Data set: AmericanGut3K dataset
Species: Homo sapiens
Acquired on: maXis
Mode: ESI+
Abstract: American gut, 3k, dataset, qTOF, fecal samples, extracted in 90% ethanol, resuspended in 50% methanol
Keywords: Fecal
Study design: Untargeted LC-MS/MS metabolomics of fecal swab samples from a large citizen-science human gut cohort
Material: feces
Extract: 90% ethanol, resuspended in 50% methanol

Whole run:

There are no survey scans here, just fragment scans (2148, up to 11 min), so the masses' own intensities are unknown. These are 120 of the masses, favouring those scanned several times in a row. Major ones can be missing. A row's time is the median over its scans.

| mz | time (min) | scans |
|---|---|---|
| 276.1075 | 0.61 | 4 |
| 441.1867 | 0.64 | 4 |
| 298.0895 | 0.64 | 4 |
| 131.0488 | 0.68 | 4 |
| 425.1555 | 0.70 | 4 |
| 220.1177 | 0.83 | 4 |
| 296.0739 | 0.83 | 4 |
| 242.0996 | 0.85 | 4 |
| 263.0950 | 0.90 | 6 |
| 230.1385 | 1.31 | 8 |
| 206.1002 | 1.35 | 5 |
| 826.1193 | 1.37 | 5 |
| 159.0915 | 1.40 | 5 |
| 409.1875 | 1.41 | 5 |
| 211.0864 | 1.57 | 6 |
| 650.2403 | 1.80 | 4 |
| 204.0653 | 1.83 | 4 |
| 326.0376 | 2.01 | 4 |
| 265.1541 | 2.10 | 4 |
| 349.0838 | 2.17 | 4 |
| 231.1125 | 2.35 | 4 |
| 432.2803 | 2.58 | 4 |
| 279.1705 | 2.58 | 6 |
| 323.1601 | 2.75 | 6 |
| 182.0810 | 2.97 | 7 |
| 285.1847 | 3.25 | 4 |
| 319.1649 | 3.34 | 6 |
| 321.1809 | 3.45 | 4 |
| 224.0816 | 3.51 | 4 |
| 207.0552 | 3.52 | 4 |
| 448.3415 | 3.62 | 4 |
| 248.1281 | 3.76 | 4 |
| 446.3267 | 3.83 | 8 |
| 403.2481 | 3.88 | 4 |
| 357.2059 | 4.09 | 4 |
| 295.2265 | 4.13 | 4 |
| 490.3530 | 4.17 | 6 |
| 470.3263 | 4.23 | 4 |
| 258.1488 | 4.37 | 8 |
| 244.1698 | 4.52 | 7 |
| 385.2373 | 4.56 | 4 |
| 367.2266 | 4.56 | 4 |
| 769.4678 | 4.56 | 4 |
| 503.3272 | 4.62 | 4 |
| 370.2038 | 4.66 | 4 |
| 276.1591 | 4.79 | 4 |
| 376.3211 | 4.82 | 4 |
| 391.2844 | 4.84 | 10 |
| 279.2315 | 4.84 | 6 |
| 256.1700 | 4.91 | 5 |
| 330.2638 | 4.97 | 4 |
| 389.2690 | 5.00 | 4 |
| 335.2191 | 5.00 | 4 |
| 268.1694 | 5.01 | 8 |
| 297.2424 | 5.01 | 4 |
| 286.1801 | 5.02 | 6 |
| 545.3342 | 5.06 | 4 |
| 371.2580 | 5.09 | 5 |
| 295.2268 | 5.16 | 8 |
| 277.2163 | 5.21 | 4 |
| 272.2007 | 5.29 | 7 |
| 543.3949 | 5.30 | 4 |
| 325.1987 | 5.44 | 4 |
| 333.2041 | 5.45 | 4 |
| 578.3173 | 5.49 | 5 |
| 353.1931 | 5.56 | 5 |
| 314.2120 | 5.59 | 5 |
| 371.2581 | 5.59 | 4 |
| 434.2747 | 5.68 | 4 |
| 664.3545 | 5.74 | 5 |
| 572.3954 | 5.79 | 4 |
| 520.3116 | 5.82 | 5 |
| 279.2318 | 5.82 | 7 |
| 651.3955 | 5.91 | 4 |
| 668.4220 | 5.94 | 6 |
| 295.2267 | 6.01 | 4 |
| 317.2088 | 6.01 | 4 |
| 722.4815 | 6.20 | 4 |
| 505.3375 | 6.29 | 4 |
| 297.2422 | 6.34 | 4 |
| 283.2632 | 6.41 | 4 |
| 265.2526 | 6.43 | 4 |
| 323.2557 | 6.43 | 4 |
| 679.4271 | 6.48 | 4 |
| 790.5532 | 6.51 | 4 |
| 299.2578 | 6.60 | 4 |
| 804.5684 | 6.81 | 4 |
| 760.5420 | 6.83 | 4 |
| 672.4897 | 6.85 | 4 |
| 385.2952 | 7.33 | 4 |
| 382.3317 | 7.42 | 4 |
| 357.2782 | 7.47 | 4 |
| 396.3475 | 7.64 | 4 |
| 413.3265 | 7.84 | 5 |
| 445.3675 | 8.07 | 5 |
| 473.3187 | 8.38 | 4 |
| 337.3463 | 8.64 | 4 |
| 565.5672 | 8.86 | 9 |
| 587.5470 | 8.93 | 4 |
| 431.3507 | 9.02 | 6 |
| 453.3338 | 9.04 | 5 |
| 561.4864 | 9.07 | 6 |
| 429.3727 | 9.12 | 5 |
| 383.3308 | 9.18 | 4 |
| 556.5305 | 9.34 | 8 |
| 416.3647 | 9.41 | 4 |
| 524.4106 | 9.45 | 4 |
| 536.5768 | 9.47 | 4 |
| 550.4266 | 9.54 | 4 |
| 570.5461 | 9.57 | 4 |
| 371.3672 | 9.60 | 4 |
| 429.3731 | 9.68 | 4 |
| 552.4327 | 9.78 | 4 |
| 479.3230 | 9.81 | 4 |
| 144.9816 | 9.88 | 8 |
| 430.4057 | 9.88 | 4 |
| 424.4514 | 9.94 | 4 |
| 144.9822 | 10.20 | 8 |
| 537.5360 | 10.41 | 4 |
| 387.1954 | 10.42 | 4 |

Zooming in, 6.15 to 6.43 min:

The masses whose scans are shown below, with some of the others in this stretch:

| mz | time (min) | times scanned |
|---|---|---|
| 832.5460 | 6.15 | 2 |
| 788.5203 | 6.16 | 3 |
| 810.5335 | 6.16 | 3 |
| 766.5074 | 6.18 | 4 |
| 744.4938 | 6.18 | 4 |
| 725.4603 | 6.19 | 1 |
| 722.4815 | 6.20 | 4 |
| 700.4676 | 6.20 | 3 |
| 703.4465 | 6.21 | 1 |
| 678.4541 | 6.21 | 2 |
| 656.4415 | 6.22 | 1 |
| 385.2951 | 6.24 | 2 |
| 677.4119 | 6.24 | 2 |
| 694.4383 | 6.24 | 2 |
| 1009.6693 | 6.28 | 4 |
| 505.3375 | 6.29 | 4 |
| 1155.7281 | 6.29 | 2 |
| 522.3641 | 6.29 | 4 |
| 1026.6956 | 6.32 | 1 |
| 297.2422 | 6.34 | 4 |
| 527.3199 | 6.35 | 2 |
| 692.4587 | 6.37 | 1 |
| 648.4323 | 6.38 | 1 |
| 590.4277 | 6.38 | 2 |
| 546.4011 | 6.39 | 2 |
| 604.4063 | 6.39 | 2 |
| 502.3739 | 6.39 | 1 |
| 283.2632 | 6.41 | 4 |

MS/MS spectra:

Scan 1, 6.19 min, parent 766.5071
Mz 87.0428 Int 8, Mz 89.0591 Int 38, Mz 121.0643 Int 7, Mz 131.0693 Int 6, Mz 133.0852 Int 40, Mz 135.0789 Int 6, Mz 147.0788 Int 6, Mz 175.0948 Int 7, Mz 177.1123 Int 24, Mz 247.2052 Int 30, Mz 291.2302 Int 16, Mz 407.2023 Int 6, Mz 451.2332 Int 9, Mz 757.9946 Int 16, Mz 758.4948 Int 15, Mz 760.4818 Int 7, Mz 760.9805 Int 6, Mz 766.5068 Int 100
By mass alone: 121.0643 C8H9O+, 89.0591 C4H9O2+. No formula scored well. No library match.

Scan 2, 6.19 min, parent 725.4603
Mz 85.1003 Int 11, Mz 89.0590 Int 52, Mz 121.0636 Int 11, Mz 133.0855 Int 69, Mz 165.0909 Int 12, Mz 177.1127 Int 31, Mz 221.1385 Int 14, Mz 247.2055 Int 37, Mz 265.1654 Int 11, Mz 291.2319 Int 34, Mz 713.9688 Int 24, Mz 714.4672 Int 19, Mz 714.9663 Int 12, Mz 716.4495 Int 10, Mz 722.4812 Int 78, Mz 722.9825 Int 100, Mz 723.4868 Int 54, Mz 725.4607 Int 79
By mass alone: 165.0909 C10H13O2+, 133.0855 C6H13O3+, 89.0590 C4H9O2+. No formula scored well. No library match.

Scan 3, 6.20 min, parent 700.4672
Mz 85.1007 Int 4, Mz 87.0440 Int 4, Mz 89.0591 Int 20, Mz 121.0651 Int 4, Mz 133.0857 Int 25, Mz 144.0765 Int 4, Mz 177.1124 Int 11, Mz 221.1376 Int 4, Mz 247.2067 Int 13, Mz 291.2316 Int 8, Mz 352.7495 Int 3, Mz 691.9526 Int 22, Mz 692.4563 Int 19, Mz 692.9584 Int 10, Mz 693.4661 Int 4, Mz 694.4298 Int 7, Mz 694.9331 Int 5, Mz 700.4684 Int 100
By mass alone: 144.0765 C5H10N3O2+, 133.0857 C6H13O3+, 121.0651 C8H9O+, 89.0591 C4H9O2+, 87.0440 C4H7O2+, 85.1007 C6H13+. No formula scored well. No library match.

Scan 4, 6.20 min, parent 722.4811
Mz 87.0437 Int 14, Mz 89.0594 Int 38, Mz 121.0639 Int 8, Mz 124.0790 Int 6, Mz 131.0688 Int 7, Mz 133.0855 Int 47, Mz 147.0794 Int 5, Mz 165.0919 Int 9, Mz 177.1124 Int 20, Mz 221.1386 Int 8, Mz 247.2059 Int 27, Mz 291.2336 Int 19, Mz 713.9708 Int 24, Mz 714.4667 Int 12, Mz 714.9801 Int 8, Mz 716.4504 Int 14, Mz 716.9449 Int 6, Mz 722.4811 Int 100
By mass alone: 133.0855 C6H13O3+, 89.0594 C4H9O2+, 87.0437 C4H7O2+. No formula scored well. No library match.

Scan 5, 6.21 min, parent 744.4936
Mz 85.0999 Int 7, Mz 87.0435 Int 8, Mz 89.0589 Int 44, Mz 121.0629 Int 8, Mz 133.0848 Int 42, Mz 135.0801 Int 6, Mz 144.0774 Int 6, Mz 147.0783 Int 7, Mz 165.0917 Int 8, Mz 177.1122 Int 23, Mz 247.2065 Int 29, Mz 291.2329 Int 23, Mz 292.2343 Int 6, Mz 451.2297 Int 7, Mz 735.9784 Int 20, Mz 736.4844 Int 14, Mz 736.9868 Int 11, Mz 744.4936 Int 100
By mass alone: 135.0801 C9H11O+, 89.0589 C4H9O2+, 87.0435 C4H7O2+. No formula scored well. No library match.

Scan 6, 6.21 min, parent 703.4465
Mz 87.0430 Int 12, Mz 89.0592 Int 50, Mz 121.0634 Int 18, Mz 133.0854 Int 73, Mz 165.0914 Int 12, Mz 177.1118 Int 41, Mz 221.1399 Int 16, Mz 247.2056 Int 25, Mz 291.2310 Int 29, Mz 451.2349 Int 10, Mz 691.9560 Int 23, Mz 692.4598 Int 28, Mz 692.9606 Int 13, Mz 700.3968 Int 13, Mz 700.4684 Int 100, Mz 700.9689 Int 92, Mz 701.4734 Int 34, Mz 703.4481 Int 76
By mass alone: 133.0854 C6H13O3+, 89.0592 C4H9O2+. No formula scored well. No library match.

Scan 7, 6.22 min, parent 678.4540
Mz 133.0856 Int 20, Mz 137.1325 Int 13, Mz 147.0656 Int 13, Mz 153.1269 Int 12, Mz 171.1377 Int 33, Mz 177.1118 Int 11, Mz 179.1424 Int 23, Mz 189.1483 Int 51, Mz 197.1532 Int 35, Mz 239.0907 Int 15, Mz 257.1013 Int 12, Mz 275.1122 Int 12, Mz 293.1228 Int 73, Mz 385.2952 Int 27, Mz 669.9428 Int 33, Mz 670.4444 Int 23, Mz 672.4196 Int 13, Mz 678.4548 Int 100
By mass alone: 171.1377 C10H19O2+, 153.1269 C10H17O+, 137.1325 C10H17+, 133.0856 C6H13O3+. No formula scored well. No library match.

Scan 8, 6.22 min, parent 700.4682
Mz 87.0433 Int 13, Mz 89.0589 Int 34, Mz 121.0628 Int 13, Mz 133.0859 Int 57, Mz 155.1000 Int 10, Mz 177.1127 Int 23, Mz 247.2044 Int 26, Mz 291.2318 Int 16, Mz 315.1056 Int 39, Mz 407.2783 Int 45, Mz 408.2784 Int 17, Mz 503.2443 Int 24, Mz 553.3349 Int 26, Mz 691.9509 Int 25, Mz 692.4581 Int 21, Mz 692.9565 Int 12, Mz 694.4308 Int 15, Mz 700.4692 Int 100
By mass alone: 133.0859 C6H13O3+, 89.0589 C4H9O2+, 87.0433 C4H7O2+. No formula scored well. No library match.

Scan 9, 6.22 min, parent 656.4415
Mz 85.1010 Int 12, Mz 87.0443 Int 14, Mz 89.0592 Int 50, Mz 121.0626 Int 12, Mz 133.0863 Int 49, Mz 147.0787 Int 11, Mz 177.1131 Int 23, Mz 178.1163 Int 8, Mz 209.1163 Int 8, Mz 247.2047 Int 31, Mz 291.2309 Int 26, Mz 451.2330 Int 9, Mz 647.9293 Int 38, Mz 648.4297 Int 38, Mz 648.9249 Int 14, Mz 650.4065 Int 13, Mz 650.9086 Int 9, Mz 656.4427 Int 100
By mass alone: 133.0863 C6H13O3+, 89.0592 C4H9O2+, 87.0443 C4H7O2+, 85.1010 C6H13+. No formula scored well. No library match.

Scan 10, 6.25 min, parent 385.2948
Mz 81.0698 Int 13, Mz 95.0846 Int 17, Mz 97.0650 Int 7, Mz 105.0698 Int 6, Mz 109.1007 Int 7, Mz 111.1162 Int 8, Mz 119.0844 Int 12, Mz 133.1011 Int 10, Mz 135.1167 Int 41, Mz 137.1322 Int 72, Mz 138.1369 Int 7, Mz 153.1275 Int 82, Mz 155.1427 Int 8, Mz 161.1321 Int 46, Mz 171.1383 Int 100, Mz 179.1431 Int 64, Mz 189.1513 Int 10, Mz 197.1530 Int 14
Ion formula probably C22H41O5+. Confidence 0.72.
Peak assignments: 81.0698: C6H9+ | 95.0846: C7H11+ | 97.0650: C6H9O+ | 105.0698: C8H9+ | 109.1007: C8H13+ | 111.1162: C8H15+ | 119.0844: C9H11+ | 133.1011: C10H13+ | 135.1167: C10H15+ | 137.1322: C10H17+ | 153.1275: C10H17O+ | 155.1427: C10H19O+ | 161.1321: C12H17+ | 171.1383: C10H19O2+ | 179.1431: C12H19O+ | 197.1530: C12H21O2+

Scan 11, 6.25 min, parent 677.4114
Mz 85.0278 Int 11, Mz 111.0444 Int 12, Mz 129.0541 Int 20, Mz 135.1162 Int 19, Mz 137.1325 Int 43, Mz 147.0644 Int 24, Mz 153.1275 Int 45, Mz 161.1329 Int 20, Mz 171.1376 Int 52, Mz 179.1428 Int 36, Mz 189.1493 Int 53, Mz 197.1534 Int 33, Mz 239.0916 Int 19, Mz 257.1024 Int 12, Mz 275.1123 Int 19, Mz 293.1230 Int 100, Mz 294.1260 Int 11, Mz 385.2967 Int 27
Ion C34H61O13+, likely [M+H]+ of C34H60O13; structure open. Confidence 0.79.
Peak assignments: 85.0278: C4H5O2+ | 111.0444: C6H7O2+ | 129.0541: C6H9O3+ | 135.1162: C10H15+ | 137.1325: C10H17+ | 147.0644: C6H11O4+ | 153.1275: C10H17O+ | 161.1329: C12H17+ | 171.1376: C10H19O2+ | 179.1428: C12H19O+ | 197.1534: C12H21O2+ | 239.0916: C12H15O5+ | 257.1024: C12H17O6+ | 275.1123: C12H19O7+ | 293.1230: C12H21O8+
Possible structures for C34H60O13 [M+H]+ (probability): 0.10 CCCCCCCC=CC(CC(=O)O)OC(=O)CC(CCCCCCC)OC1OC(C)C(O)C(O)C1OC1OC(C)C(O)C(O)C1O (in silico) | 0.03 CCCCCC=CCCC(CC(=O)OC(CCCCCCC)CC(=O)O)OC1OC(C)C(O)C(O)C1OC1OC(C)C(O)C(O)C1O | 0.87 something else

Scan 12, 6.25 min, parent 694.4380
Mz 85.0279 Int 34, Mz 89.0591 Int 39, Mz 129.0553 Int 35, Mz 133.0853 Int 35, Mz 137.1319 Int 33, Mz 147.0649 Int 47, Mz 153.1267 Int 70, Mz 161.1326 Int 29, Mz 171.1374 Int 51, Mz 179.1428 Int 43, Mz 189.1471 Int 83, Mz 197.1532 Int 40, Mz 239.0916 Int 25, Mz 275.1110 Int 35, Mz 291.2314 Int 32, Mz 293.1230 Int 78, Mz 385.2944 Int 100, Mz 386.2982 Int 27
Comes out with scan 11, and together they fit one molecule, C34H60O13, as [M+H]+ there and [M+NH4]+ here. [M+NH4]+ of C34H60O13; a weak lead is CCCCCCC=CCC(CC(=O)O)OC(=O)CC(CCCCCCC)OC1OC(C)C(O)C(O)C1OC1OC(C)C(O)C(O)C1O or something close to it. Confidence 0.52.
Peak assignments: 85.0279: C4H5O2+ | 89.0591: C4H9O2+ | 129.0553: C6H9O3+ | 133.0853: C6H13O3+ | 137.1319: C10H17+ | 147.0649: C6H11O4+ | 153.1267: C10H17O+ | 161.1326: C12H17+ | 171.1374: C10H19O2+ | 179.1428: C12H19O+ | 197.1532: C12H21O2+ | 239.0916: C12H15O5+ | 275.1110: C12H19O7+ | 291.2314: C19H31O2+ | 293.1230: C12H21O8+ | 385.2944: C22H41O5+
Possible structures for C34H60O13 [M+NH4]+ (probability): 0.40 CCCCCCC=CCC(CC(=O)O)OC(=O)CC(CCCCCCC)OC1OC(C)C(O)C(O)C1OC1OC(C)C(O)C(O)C1O | 0.14 CCCCCC=CCCC(CC(=O)OC(CCCCCCC)CC(=O)O)OC1OC(C)C(O)C(O)C1OC1OC(C)C(O)C(O)C1O | 0.46 something else

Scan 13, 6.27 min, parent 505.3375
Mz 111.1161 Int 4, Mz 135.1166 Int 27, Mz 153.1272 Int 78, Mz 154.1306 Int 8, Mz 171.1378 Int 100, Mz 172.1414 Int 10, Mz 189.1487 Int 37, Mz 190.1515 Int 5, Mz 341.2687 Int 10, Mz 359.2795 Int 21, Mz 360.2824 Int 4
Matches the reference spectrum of Rha-C10-C10. Formula C26H48O9, ion [M+H]+, structure O=C(O)CC(CCCCCCC)OC(=O)CC(CCCCCCC)OC1OC(C)C(O)C(O)C1O. A positional isomer or stereoisomer could give the same spectrum.
Peak assignments: 111.1161: C8H15+ | 135.1166: C10H15+ | 153.1272: C10H17O+ | 171.1378: C10H19O2+ | 189.1487: C10H21O3+ | 341.2687: C20H37O4+ | 359.2795: C20H39O5+

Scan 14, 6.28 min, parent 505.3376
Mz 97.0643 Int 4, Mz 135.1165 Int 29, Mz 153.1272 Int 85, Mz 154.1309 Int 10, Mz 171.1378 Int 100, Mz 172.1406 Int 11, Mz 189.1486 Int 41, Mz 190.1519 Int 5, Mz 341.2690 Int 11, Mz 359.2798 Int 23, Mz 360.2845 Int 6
[M+H]+ of Rha-C10-C10 (C26H48O9); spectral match. CCCCCCCC(CC(=O)O)OC(=O)CC(CCCCCCC)OC1OC(C)C(O)C(O)C1O No standard was run, so an isomer is possible.
Peak assignments: 97.0643: C6H9O+ | 135.1165: C10H15+ | 153.1272: C10H17O+ | 171.1378: C10H19O2+ | 189.1486: C10H21O3+ | 341.2690: C20H37O4+ | 359.2798: C20H39O5+

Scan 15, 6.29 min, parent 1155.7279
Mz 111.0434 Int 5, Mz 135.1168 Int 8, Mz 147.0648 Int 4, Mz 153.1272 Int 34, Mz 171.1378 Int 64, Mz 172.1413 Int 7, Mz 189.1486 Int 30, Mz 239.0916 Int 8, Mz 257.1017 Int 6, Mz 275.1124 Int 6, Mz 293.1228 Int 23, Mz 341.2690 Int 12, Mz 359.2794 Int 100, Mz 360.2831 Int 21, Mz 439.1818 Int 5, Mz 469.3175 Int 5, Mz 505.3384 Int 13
By mass alone: 171.1378 C10H19O2+, 153.1272 C10H17O+, 135.1168 C10H15+. No formula scored well. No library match.

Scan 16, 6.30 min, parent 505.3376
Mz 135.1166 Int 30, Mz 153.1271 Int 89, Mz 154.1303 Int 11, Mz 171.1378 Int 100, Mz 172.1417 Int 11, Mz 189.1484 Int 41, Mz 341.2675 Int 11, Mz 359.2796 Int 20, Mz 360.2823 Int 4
Rha-C10-C10, C26H48O9, [M+H]+, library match (level 2). SMILES CCCCCCCC(CC(=O)O)OC(=O)CC(CCCCCCC)OC1OC(C)C(O)C(O)C1O Stereochemistry is not determined.
Peak assignments: 135.1166: C10H15+ | 153.1271: C10H17O+ | 171.1378: C10H19O2+ | 189.1484: C10H21O3+ | 341.2675: C20H37O4+ | 359.2796: C20H39O5+

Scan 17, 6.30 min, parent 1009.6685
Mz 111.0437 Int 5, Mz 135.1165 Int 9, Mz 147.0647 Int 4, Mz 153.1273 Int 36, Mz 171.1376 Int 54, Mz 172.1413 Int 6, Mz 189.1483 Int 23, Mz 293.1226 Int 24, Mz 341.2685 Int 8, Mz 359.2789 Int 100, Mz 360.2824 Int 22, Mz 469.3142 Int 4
Appears at about the same time as scan 13, and together they fit one molecule, C26H48O9, as [M+H]+ there and [2M+H]+ here. The ion is then C52H97O18+.
Peak assignments: 111.0437: C6H7O2+ | 135.1165: C10H15+ | 147.0647: C6H11O4+ | 153.1273: C10H17O+ | 171.1376: C10H19O2+ | 189.1483: C10H21O3+ | 293.1226: C12H21O8+ | 341.2685: C20H37O4+ | 359.2789: C20H39O5+ | 469.3142: C26H45O7+

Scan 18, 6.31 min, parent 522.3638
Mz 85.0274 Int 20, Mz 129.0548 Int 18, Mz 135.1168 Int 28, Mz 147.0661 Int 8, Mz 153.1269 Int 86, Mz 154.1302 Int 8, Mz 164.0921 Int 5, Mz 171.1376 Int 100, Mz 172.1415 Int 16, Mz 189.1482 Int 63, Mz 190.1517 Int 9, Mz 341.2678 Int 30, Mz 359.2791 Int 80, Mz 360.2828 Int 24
Appears at about the same time as scan 13, and together they fit one molecule, C26H48O9, as [M+H]+ there and [M+NH4]+ here. So this ion is probably C26H52NO9+.
Peak assignments: 85.0274: C4H5O2+ | 129.0548: C6H9O3+ | 135.1168: C10H15+ | 153.1269: C10H17O+ | 164.0921: C6H14NO4+ | 171.1376: C10H19O2+ | 189.1482: C10H21O3+ | 341.2678: C20H37O4+ | 359.2791: C20H39O5+

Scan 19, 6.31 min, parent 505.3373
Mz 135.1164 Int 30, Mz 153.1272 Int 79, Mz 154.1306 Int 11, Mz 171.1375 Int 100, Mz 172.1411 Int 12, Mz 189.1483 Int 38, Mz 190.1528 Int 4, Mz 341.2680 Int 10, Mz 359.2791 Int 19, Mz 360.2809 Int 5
[M+H]+ of Rha-C10-C10 (C26H48O9); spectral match. CCCCCCCC(CC(=O)O)OC(=O)CC(CCCCCCC)OC1OC(C)C(O)C(O)C1O No standard was run, so an isomer is possible.
Peak assignments: 135.1164: C10H15+ | 153.1272: C10H17O+ | 171.1375: C10H19O2+ | 189.1483: C10H21O3+ | 341.2680: C20H37O4+ | 359.2791: C20H39O5+

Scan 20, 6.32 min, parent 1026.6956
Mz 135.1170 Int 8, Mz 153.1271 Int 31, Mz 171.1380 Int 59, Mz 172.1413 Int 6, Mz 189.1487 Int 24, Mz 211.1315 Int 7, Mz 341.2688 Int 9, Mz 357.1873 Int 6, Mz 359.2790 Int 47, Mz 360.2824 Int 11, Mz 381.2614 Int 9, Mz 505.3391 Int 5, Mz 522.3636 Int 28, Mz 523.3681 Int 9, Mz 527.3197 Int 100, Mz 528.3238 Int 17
Appears at about the same time as scan 13, and together they fit one molecule, C26H48O9, as [M+H]+ there and [2M+NH4]+ here. The ion is then C52H100NO18+.
Peak assignments: 135.1170: C10H15+ | 153.1271: C10H17O+ | 171.1380: C10H19O2+ | 189.1487: C10H21O3+ | 211.1315: C12H19O3+ | 341.2688: C20H37O4+ | 359.2790: C20H39O5+ | 381.2614: C22H37O5+

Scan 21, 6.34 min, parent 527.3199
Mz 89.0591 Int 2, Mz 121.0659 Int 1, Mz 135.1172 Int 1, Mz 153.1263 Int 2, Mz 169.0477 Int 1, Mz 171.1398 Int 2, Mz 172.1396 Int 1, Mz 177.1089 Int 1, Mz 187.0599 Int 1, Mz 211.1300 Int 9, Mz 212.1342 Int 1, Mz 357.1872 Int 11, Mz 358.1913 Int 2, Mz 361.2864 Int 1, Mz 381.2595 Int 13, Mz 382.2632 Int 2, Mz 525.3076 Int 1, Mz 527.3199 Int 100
Elutes with scan 13, and the two masses fit one molecule, C26H48O9, as [M+H]+ there and [M+Na]+ here. Likely Rha-C10-C10, CCCCCCCC(CC(=O)O)OC(=O)CC(CCCCCCC)OC1OC(C)C(O)C(O)C1O or a close isomer (C26H48O9, [M+Na]+). Confidence 0.79.
Peak assignments: 89.0591: C4H9O2+ | 135.1172: C10H15+ | 153.1263: C10H17O+ | 169.0477: C6H10NaO4+ | 187.0599: C8H11O5+ | 211.1300: C10H20NaO3+ | 357.1872: C16H30NaO7+ | 381.2595: C20H38NaO5+ | 527.3199: C26H48NaO9+ precursor

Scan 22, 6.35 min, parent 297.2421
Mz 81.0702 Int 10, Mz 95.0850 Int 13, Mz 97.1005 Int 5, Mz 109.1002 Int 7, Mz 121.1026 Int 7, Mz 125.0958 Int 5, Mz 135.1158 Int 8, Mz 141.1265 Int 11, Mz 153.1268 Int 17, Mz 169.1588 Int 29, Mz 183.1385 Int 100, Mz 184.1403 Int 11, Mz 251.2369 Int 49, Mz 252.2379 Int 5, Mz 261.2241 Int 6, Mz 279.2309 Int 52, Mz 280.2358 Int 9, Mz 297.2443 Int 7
Ion C18H33O3+, likely [M+H]+ of C18H32O3; structure open. Confidence 0.84.
Peak assignments: 81.0702: C6H9+ | 95.0850: C7H11+ | 97.1005: C7H13+ | 109.1002: C8H13+ | 125.0958: C8H13O+ | 135.1158: C10H15+ | 141.1265: C9H17O+ | 153.1268: C10H17O+ | 169.1588: C11H21O+ | 183.1385: C11H19O2+ | 251.2369: C17H31O+ loss of CH2O2 | 279.2309: C18H31O2+ loss of H2O | 297.2443: C18H33O3+ precursor

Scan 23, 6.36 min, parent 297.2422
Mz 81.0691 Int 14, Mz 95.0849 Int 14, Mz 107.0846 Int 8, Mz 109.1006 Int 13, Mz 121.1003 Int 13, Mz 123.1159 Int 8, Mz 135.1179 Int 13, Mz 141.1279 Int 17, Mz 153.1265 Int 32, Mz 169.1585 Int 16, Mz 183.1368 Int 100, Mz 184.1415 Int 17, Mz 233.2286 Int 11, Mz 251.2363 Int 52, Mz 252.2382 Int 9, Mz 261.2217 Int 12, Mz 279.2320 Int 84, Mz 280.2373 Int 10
The ion is C18H33O3+. Confidence 1.00.
Peak assignments: 81.0691: C6H9+ | 95.0849: C7H11+ | 107.0846: C8H11+ | 109.1006: C8H13+ | 121.1003: C9H13+ | 123.1159: C9H15+ | 141.1279: C9H17O+ | 153.1265: C10H17O+ | 169.1585: C11H21O+ | 183.1368: C11H19O2+ | 251.2363: C17H31O+ loss of CH2O2 | 261.2217: C18H29O+ loss of 2 H2O | 279.2320: C18H31O2+ loss of H2O

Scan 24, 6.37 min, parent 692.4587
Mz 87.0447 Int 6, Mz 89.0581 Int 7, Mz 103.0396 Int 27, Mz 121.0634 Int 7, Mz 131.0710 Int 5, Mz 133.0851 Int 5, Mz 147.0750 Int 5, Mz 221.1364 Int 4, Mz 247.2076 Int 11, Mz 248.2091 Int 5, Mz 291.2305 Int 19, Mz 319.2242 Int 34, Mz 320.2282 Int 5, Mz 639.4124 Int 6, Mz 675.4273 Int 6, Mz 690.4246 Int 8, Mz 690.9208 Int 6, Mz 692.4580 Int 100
Ion formula probably C35H66NO12+. This scan alone may not settle the call.

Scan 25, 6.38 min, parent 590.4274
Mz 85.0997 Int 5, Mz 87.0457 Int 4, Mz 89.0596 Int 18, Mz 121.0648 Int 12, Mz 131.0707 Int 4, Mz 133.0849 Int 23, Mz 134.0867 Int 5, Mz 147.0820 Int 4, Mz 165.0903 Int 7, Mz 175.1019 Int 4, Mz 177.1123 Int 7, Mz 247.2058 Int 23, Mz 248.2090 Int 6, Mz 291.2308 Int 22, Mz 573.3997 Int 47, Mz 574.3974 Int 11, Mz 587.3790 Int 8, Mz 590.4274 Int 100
Ion C31H60NO9+, likely [M+NH4]+ of C31H56O9; structure open. Confidence 0.77.
Peak assignments: 121.0648: C8H9O+ | 131.0707: C6H11O3+ | 165.0903: C10H13O2+ | 247.2058: C17H27O+ | 291.2308: C19H31O2+ | 573.3997: C31H57O9+ loss of NH3 | 590.4274: C31H60NO9+ precursor
Possible structures for C31H56O9 [M+NH4]+ (probability): 0.19 CCCCCCC(C)(C)c1ccc(OCCOCCOCCOCCOCCOCCOCCOCCO)cc1 | 0.18 CCCCCCCCCc1ccc(OCCOCCOCCOCCOCCOCCOCCOCCO)cc1 | 0.63 something else

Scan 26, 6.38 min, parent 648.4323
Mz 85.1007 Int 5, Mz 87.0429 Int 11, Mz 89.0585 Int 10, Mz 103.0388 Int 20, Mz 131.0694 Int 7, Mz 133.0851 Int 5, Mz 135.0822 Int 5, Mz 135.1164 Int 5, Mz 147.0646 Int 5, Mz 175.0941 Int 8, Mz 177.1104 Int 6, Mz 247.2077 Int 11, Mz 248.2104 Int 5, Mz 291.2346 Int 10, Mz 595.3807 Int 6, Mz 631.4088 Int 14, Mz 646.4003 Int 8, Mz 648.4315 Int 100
Ion formula probably C33H62NO11+.

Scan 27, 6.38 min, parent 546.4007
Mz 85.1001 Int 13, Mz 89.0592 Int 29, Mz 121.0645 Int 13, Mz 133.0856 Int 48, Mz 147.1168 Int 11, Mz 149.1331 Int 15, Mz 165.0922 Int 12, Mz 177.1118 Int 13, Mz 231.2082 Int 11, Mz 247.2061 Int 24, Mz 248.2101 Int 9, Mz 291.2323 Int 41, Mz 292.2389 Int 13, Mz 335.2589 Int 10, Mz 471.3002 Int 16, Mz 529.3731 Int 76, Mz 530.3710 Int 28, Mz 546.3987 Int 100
Ion C29H56NO8+, likely [M+NH4]+ of C29H52O8; structure open. Confidence 0.85.
Peak assignments: 85.1001: C6H13+ | 121.0645: C8H9O+ | 147.1168: C11H15+ | 149.1331: C11H17+ | 247.2061: C17H27O+ | 291.2323: C19H31O2+ | 292.2389: C19H32O2+• | 529.3731: C29H53O8+ loss of NH3 | 546.3987: C29H56NO8+ precursor
Possible structures for C29H52O8 [M+NH4]+ (probability): 0.21 CCCCCCC(C)(C)c1ccc(OCCOCCOCCOCCOCCOCCOCCO)cc1 | 0.12 CCCCCCCCCc1ccc(OCCOCCOCCOCCOCCOCCOCCO)cc1 | 0.67 something else

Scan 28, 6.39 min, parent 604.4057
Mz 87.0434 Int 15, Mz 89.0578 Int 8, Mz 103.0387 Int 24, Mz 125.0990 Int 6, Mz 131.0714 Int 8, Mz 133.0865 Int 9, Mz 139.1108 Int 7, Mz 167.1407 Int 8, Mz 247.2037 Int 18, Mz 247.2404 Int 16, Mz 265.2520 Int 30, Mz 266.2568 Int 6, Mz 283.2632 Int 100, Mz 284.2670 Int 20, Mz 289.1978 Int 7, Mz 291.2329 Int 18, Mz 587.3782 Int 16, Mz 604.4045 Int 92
Ion formula probably C31H58NO10+. This scan alone may not settle the call. Confidence 0.79.
Peak assignments: 87.0434: C4H7O2+ | 103.0387: C4H7O3+ | 133.0865: C6H13O3+ | 139.1108: C9H15O+ | 247.2404: C18H31+ | 265.2520: C18H33O+ | 283.2632: C18H35O2+ | 587.3782: C31H55O10+ loss of NH3

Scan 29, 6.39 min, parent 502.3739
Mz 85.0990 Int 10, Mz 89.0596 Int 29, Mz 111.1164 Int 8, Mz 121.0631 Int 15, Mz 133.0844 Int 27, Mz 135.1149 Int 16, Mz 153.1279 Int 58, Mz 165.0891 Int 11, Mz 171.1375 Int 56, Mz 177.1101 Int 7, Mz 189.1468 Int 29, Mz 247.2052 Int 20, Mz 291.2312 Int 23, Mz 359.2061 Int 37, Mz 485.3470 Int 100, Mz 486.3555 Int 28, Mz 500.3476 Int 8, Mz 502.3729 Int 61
Ion formula probably C27H52NO7+. This scan alone may not settle the call. Confidence 0.86.
Peak assignments: 111.1164: C8H15+ | 153.1279: C10H17O+ | 171.1375: C10H19O2+ | 247.2052: C17H27O+ | 359.2061: C18H31O7+ | 485.3470: C27H49O7+ loss of NH3 | 502.3729: C27H52NO7+ precursor
Possible structures for C27H48O7 [M+NH4]+ (probability): 0.35 CCCCCCCCCc1ccc(OCCOCCOCCOCCOCCOCCO)cc1 | 0.10 CCCCCCCCCc1ccccc1OCCOCCOCCOCCOCCOCCO | 0.55 something else

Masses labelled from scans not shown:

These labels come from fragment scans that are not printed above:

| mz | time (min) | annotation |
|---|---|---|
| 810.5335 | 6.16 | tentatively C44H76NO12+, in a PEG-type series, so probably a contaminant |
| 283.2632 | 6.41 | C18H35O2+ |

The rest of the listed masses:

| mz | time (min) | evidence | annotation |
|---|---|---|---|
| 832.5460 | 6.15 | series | probably a PEG-type polymer or detergent, in a series 44.026 Da apart in neutral mass |
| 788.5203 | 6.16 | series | probably a PEG-type polymer or detergent, in a series 44.026 Da apart in neutral mass |
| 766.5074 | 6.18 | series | probably a PEG-type polymer or detergent, in a series 44.026 Da apart in neutral mass |
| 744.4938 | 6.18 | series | probably a PEG-type polymer or detergent, in a series 44.026 Da apart in neutral mass |
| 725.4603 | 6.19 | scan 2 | unknown |
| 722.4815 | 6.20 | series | probably a PEG-type polymer or detergent, in a series 44.026 Da apart in neutral mass |
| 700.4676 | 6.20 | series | probably a PEG-type polymer or detergent, in a series 44.026 Da apart in neutral mass |
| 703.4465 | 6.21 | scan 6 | unknown |
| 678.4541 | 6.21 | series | probably a PEG-type polymer or detergent, in a series 44.026 Da apart in neutral mass |
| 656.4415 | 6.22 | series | probably a PEG-type polymer or detergent, in a series 44.026 Da apart in neutral mass |
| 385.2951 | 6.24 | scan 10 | tentatively C22H41O5+ |
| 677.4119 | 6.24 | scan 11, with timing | probably [M+H]+ of the molecule that gives 694.4383 (C34H60O13) |
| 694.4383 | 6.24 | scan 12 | tentatively CCCCCCC=CCC(CC(=O)O)OC(=O)CC(CCCCCCC)OC1OC(C)C(O)C(O)C1OC1OC(C)C(O)C(O)C1O or an isomer, C34H60O13 [M+NH4]+ |
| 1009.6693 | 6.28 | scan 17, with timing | probably [2M+H]+ of the molecule that gives 505.3375 (putatively Rha-C10-C10 or an isomer) |
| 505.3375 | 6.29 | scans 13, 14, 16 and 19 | putatively Rha-C10-C10 or an isomer, C26H48O9 [M+H]+ |
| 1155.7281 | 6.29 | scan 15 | unknown |
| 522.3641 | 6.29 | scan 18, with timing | probably [M+NH4]+ of the molecule that gives 505.3375 (putatively Rha-C10-C10 or an isomer) |
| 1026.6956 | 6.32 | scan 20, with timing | probably [2M+NH4]+ of the molecule that gives 505.3375 (putatively Rha-C10-C10 or an isomer) |
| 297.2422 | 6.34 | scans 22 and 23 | probably C18H32O3 [M+H]+ |
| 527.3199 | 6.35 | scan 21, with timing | probably [M+Na]+ of the molecule that gives 505.3375 (putatively Rha-C10-C10 or an isomer) |
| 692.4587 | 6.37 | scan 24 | tentatively C35H66NO12+ |
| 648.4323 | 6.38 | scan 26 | tentatively C33H62NO11+ |
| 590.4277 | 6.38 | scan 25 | probably C31H56O9 [M+NH4]+ |
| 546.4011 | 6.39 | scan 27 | probably C29H52O8 [M+NH4]+ |
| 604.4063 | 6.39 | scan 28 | tentatively C31H58NO10+ |
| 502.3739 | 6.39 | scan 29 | tentatively C27H52NO7+ |

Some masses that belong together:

- At 6.24 min, 2 masses probably come from one molecule, tentatively CCCCCCC=CCC(CC(=O)O)OC(=O)CC(CCCCCCC)OC1OC(C)C(O)C(O)C1OC1OC(C)C(O)C(O)C1O or an isomer (C34H60O13): 694.4383 [M+NH4]+ and 677.4119 [M+H]+.
- At 6.29 min, 5 masses probably come from one molecule, putatively Rha-C10-C10 or an isomer (C26H48O9): 505.3375 [M+H]+, 527.3199 [M+Na]+, 522.3641 [M+NH4]+, 1009.6693 [2M+H]+ and 1026.6956 [2M+NH4]+.